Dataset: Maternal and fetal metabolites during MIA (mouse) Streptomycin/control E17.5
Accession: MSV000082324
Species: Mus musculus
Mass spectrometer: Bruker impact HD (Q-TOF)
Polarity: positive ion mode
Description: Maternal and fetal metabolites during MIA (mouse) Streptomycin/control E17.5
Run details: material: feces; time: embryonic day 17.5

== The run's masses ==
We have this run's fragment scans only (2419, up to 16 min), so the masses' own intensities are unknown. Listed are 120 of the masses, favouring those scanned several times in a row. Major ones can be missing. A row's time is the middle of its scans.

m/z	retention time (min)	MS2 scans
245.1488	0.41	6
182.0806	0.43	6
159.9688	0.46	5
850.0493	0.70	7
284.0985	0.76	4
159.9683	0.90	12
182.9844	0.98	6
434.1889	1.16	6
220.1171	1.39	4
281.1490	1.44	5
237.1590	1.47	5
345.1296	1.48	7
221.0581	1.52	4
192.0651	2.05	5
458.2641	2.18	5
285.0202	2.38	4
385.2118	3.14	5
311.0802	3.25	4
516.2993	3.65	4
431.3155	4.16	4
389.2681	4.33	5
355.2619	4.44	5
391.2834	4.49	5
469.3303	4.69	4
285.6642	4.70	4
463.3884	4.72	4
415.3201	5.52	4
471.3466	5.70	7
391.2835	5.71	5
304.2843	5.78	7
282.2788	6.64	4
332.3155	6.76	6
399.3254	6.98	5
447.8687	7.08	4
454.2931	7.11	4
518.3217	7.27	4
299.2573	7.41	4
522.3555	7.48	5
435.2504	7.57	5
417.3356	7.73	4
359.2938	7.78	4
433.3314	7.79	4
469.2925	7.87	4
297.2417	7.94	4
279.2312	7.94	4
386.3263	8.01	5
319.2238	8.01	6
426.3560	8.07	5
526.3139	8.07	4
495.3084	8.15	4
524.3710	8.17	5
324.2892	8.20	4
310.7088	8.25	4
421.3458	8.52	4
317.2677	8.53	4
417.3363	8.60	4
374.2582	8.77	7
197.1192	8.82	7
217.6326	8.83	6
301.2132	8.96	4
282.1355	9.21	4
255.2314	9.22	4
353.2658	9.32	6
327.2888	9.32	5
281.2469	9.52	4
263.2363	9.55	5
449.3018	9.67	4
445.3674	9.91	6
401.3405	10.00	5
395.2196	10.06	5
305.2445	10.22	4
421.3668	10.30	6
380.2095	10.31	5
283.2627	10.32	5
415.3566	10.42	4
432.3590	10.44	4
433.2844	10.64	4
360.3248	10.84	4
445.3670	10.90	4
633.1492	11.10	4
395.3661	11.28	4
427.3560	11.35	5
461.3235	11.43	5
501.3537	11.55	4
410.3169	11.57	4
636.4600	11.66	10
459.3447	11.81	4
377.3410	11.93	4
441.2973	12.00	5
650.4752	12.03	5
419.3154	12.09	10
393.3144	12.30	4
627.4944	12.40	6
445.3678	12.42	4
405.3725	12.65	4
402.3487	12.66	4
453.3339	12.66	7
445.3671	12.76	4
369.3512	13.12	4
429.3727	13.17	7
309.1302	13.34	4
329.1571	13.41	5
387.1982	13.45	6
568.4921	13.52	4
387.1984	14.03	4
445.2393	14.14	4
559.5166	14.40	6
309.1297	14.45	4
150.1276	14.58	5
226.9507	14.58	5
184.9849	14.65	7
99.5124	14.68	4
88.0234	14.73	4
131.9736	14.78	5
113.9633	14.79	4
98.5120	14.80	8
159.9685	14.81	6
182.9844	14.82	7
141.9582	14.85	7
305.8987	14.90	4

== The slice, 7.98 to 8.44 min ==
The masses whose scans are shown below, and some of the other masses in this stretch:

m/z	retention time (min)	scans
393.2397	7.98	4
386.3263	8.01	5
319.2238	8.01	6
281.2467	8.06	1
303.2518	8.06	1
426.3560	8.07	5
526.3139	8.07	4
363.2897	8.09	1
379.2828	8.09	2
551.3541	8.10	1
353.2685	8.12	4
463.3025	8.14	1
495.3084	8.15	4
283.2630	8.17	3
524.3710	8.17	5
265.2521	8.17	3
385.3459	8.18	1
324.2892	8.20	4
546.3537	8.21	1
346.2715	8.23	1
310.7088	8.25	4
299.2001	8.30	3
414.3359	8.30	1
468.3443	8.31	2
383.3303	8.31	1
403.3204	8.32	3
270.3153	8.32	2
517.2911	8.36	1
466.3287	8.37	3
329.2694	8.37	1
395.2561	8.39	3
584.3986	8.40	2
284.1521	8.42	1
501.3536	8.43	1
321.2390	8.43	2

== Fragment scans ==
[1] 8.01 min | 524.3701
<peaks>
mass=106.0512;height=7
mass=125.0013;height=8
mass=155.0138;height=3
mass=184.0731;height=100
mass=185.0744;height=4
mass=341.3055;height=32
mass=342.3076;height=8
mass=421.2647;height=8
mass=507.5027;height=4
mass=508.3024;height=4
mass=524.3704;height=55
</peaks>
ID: Ion formula C26H55NO7P+; adduct and structure open. Likely class: Glycerophospholipids. A better scan would help confirm this.

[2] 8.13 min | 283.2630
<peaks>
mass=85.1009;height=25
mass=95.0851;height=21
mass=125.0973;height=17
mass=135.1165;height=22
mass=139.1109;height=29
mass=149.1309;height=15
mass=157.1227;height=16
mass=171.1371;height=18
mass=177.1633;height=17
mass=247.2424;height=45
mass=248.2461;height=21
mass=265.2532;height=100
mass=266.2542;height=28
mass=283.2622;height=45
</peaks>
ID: Precursor loses H2O to 265.2532, 2 H2O to 247.2424. Fragments: 139.1109 C9H15O+, 85.1009 C6H13+. Ion formula C18H35O2+; adduct and structure open.

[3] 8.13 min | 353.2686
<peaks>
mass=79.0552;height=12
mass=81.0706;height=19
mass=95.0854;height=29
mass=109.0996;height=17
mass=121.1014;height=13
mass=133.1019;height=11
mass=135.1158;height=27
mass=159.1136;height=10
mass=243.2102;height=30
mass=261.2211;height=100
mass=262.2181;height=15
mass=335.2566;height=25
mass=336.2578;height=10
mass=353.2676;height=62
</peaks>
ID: Precursor loses H2O to 335.2566. Assigned product ions: 261.2211 C18H29O+, 243.2102 C18H27+, 135.1158 C10H15+, 95.0854 C7H11+. A weak lead: MG 18:3, C21H36O4, [M+H]+.

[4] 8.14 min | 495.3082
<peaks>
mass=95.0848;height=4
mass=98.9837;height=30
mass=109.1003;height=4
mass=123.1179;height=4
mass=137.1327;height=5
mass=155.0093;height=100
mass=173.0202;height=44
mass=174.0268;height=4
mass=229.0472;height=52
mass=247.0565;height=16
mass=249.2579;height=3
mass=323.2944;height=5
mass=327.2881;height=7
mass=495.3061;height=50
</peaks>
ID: Assigned product ions: 229.0472 C6H14O7P+, 155.0093 C3H8O5P+. Probably LPG O-18:2, C24H47O8P, as [M+H]+.

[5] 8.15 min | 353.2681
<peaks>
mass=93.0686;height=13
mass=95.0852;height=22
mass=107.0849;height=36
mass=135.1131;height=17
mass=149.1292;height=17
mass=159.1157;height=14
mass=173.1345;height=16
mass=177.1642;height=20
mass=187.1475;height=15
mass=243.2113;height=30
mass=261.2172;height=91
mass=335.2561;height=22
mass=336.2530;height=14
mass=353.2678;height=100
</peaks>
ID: Precursor loses H2O to 335.2561. Peaks explained: 335.2561 C21H35O3+, 177.1642 C13H21+, 107.0849 C8H11+, 95.0852 C7H11+. Ion formula C21H37O4+; adduct and structure open.

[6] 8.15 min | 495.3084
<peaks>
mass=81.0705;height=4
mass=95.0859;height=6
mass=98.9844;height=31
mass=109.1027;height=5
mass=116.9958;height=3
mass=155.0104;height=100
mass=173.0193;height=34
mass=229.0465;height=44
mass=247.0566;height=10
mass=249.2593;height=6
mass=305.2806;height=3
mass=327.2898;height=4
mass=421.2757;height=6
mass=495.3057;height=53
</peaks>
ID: Fragments: 247.0566 C6H16O8P+, 229.0465 C6H14O7P+, 155.0104 C3H8O5P+, 98.9844 H4O4P+, 95.0859 C7H11+. Probably LPG O-18:2, C24H47O8P, as [M+H]+.

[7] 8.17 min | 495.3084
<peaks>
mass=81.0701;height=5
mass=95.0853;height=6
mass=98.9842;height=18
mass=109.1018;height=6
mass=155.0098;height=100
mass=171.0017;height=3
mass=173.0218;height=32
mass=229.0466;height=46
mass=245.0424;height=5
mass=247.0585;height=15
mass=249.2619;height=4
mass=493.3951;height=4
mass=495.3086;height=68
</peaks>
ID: Probably LPG O-18:2, C24H47O8P, as [M+H]+.

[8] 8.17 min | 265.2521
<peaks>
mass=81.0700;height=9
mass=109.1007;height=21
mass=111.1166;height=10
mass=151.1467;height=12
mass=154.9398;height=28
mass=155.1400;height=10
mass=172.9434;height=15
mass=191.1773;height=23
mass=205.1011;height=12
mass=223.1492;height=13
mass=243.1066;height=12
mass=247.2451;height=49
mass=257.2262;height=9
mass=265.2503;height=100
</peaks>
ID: Assigned ions: 111.1166 C8H15+, 109.1007 C8H13+, 81.0700 C6H9+. Ion formula C18H33O+; adduct and structure open.

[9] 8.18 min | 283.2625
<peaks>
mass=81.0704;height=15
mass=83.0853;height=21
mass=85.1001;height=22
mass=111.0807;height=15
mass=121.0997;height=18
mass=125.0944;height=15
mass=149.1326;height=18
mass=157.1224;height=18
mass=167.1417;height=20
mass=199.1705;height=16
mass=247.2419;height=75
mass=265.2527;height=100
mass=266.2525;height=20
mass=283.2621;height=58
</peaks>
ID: Peaks explained: 265.2527 C18H33O+, 247.2419 C18H31+, 85.1001 C6H13+, 83.0853 C6H11+. Ion formula C18H35O2+; adduct and structure open.

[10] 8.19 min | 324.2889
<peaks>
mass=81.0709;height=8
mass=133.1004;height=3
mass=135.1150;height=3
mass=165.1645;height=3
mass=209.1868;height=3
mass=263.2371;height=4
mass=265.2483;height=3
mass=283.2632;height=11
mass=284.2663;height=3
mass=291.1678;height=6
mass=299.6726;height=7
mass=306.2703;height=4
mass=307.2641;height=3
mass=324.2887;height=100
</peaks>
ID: Assigned product ions: 283.2632 C18H35O2+, 263.2371 C18H31O+, 133.1004 C10H13+. Ion formula C20H38NO2+; adduct and structure open.

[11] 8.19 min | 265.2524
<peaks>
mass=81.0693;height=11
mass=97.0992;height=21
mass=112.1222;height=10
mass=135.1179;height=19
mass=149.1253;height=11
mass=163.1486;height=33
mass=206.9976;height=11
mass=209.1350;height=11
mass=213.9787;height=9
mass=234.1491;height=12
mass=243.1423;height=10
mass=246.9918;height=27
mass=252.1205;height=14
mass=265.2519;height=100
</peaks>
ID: Ion formula C18H33O+; adduct and structure open. A better scan would help confirm this.

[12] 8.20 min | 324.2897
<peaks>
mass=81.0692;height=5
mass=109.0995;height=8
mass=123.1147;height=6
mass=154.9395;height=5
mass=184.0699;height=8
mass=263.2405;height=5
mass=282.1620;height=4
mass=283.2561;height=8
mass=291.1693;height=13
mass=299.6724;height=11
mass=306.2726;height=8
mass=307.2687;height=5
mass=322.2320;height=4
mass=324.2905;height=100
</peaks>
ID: Low-mass fragments fit 81.0692 C6H9+. Formula: undetermined. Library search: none.

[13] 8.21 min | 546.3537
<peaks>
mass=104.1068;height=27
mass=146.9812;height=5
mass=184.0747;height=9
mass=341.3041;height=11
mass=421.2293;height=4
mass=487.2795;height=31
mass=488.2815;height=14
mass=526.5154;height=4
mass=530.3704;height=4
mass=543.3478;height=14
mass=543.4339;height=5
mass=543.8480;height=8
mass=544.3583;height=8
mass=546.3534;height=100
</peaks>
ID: Precursor loses C3H9N to 487.2795. Peaks explained: 487.2795 C23H45NaO7P+, 341.3041 C21H41O3+, 104.1068 C5H14NO+. A weak lead: LPC 18:0, C26H54NO7P, [M+Na]+.

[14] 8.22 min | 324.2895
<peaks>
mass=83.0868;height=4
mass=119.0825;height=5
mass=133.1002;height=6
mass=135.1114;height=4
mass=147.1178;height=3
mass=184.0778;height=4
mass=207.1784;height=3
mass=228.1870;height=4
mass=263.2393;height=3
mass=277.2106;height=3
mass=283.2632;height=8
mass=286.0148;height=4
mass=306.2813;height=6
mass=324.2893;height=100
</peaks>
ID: Assigned product ions: 283.2632 C18H35O2+, 133.1002 C10H13+. Ion formula C20H38NO2+; adduct and structure open.

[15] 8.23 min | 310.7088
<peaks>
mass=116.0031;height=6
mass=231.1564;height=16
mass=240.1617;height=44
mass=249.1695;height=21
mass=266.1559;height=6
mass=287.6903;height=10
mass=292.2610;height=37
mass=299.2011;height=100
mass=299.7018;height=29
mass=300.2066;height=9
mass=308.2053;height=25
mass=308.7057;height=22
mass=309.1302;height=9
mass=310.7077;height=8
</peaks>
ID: Formula: undetermined. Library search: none.

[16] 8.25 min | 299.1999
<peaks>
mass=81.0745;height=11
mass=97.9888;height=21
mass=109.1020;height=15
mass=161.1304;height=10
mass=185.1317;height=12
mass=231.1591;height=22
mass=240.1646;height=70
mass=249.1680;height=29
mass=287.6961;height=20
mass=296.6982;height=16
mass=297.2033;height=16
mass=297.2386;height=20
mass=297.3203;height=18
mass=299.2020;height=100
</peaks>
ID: Formula: undetermined. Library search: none.

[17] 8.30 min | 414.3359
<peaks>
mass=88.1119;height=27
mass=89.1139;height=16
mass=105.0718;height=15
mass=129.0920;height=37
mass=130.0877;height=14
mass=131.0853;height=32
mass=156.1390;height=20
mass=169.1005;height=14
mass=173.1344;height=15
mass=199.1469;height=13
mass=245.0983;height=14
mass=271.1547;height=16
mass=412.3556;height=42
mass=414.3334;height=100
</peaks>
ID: Peaks explained: 169.1005 C13H13+, 131.0853 C10H11+, 88.1119 C5H14N+. Ion formula probably C27H44NO2+.

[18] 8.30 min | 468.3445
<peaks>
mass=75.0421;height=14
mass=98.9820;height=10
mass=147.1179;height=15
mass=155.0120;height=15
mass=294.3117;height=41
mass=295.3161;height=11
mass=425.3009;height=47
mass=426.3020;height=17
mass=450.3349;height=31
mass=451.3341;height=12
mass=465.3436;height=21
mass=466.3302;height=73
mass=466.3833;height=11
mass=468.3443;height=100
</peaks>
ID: Ion formula probably C23H51NO6P+.

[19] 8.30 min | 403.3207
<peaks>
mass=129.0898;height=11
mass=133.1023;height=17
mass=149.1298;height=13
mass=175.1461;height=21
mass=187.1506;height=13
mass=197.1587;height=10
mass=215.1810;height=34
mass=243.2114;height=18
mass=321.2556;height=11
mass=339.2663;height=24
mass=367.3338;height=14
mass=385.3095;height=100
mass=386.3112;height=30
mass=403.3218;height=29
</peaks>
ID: Precursor loses H2O to 385.3095. Peaks explained: 385.3095 C26H41O2+, 339.2663 C24H35O+, 129.0898 C7H13O2+. Ion formula C26H43O3+; adduct and structure open.

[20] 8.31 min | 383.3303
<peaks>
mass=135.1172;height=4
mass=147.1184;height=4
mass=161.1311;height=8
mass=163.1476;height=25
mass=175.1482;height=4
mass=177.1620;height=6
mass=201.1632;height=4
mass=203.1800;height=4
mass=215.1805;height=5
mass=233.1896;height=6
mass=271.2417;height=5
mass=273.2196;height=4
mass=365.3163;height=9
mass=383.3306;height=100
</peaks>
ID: Ion formula C27H43O+; adduct and structure open. A better scan would help confirm this.

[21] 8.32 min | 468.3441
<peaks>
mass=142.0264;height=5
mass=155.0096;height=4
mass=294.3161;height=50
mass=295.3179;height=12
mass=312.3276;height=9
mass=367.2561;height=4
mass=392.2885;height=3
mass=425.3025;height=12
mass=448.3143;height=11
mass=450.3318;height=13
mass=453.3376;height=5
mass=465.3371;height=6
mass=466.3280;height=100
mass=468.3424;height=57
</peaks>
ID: Precursor loses H2O to 450.3318. Ion formula C23H51NO6P+; adduct and structure open.

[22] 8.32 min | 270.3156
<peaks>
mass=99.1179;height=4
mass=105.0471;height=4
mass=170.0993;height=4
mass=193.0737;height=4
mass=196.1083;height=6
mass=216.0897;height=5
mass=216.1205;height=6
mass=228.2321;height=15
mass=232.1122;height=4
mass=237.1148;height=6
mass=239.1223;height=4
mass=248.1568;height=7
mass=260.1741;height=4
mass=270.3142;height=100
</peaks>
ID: Ion formula probably C18H40N+.

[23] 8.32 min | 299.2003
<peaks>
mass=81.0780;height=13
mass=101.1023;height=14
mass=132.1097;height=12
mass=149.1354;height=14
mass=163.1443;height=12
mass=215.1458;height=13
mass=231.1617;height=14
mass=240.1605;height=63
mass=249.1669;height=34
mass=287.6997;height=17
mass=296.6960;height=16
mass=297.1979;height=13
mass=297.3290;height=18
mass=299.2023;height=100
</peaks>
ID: Low-mass fragments fit 163.1443 C7H19N2O2+. Formula: undetermined. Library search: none.

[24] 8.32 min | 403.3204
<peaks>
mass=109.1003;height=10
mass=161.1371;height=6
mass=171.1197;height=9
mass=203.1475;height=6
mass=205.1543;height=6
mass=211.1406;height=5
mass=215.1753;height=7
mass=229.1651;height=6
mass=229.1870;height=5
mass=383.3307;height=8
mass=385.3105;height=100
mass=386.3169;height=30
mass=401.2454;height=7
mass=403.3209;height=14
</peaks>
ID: Precursor loses H2O to 385.3105. Fragment formulas: 385.3105 C26H41O2+, 109.1003 C8H13+. Likely formula C26H42O3 ([M+H]+, ion C26H43O3+).

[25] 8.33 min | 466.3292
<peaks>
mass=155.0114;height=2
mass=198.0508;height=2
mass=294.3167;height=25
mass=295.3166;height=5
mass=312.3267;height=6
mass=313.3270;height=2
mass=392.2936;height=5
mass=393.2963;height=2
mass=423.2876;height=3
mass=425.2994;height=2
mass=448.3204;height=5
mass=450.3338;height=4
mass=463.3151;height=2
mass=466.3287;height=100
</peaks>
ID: Ion formula C23H49NO6P+; adduct and structure open. A better scan would help confirm this.

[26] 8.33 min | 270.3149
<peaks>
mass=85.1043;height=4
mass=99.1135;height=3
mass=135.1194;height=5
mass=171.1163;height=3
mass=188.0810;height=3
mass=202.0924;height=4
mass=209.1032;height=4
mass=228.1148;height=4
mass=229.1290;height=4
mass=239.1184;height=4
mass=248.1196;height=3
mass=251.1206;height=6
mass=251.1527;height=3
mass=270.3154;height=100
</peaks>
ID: Ion formula probably C18H40N+.

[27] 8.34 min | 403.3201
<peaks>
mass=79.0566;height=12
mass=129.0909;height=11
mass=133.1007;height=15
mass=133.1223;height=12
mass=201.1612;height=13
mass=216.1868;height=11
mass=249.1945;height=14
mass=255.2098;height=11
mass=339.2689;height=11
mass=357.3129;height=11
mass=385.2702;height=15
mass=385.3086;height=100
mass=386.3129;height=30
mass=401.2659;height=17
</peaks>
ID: Peaks explained: 385.3086 C26H41O2+, 133.1223 C7H17O2+, 133.1007 C10H13+. Ion formula C26H43O3+; adduct and structure open.

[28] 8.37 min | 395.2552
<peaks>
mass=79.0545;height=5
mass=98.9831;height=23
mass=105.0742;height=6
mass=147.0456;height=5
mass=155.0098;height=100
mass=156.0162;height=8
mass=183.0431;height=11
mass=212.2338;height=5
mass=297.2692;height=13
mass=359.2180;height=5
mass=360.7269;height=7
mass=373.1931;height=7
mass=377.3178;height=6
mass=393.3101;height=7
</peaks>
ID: A weak lead: LPA O-16:1, C19H39O6P, [M+H]+.

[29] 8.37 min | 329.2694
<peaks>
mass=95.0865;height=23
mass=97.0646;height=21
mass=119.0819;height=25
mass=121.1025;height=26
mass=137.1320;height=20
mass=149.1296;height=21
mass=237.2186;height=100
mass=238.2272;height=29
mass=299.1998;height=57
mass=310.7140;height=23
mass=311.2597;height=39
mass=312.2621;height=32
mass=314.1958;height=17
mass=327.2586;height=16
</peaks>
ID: Low-mass fragments fit 137.1320 C10H17+, 97.0646 C6H9O+. Formula: undetermined. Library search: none.

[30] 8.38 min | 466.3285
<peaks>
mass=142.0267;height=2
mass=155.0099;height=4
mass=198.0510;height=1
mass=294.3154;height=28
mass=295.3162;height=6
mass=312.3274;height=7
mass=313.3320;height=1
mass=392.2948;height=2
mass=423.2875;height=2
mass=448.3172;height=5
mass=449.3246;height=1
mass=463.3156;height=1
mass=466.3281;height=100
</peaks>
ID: Assigned product ions: 448.3172 C23H47NO5P+, 294.3154 C20H40N+, 155.0099 C3H8O5P+, 142.0267 C2H9NO4P+. Likely formula C23H48NO6P ([M+H]+, ion C23H49NO6P+). Likely class: Glycerophospholipids.
Candidates for C23H48NO6P [M+H]+, with the chance of each:
- CCCCCCCCC=CCCCCCCCCNCCOP(=O)(O)OCC(O)CO (in silico), p=0.09
- other, p=0.91

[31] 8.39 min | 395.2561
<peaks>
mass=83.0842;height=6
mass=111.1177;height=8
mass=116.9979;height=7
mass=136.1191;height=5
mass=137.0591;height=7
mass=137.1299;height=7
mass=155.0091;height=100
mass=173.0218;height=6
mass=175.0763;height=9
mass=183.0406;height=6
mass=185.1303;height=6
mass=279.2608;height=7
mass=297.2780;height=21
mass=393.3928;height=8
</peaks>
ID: Precursor loses H3PO4 to 297.2780. A weak lead: LPA O-16:1, C19H39O6P, [M+H]+. A better scan would help confirm this.

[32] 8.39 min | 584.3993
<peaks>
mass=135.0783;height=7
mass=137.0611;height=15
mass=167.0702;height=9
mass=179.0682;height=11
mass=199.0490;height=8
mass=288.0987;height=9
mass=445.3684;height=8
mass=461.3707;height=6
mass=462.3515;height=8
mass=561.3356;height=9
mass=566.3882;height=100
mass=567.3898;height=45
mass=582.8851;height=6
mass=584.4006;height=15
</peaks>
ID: Precursor loses H2O to 566.3882. Low-mass fragments fit 167.0702 C9H11O3+. Formula: undetermined. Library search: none.

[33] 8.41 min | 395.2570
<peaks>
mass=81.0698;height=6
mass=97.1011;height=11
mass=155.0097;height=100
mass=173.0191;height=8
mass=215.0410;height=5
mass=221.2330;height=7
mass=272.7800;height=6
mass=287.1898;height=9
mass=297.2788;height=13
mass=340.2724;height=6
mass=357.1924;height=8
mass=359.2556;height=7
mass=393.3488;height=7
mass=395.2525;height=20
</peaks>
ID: Precursor loses H3PO4 to 297.2788. A weak lead: LPA O-16:1, C19H39O6P, [M+H]+. A better scan would help confirm this.

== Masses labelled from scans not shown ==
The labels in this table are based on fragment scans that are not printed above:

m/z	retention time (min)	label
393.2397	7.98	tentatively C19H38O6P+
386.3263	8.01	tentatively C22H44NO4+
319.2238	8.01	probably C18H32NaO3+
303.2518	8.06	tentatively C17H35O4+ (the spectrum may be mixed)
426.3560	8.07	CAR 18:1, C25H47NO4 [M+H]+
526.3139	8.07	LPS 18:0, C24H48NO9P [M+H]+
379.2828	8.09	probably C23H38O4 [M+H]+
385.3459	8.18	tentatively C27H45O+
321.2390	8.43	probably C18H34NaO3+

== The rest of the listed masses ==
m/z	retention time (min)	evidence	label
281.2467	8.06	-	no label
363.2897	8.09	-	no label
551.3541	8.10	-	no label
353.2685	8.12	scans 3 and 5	tentatively MG 18:3, C21H36O4 [M+H]+
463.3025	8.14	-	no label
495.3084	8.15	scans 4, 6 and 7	likely LPG O-18:2, C24H47O8P [M+H]+
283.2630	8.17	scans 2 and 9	probably C18H35O2+
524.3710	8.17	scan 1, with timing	probably [M+H]+ of the molecule that gives 546.3537 (tentatively LPC 18:0)
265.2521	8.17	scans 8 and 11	probably C18H33O+
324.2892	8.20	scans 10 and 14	probably C20H38NO2+
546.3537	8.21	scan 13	tentatively LPC 18:0, C26H54NO7P [M+Na]+
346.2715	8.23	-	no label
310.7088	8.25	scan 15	no label
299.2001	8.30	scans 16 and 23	no label
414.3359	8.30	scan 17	tentatively C27H44NO2+
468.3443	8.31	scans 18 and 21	tentatively C23H51NO6P+
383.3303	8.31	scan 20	probably C27H43O+
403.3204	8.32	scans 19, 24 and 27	probably C26H42O3 [M+H]+
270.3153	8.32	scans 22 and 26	tentatively C18H40N+
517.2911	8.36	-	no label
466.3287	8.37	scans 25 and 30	probably C23H48NO6P [M+H]+
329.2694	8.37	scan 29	no label
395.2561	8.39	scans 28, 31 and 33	tentatively LPA O-16:1, C19H39O6P [M+H]+
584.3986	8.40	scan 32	no label
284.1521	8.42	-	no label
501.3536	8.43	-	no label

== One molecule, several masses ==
- At 8.21 min, 2 masses probably come from one molecule, tentatively LPC 18:0 (C26H54NO7P): 546.3537 [M+Na]+ and 524.3710 [M+H]+.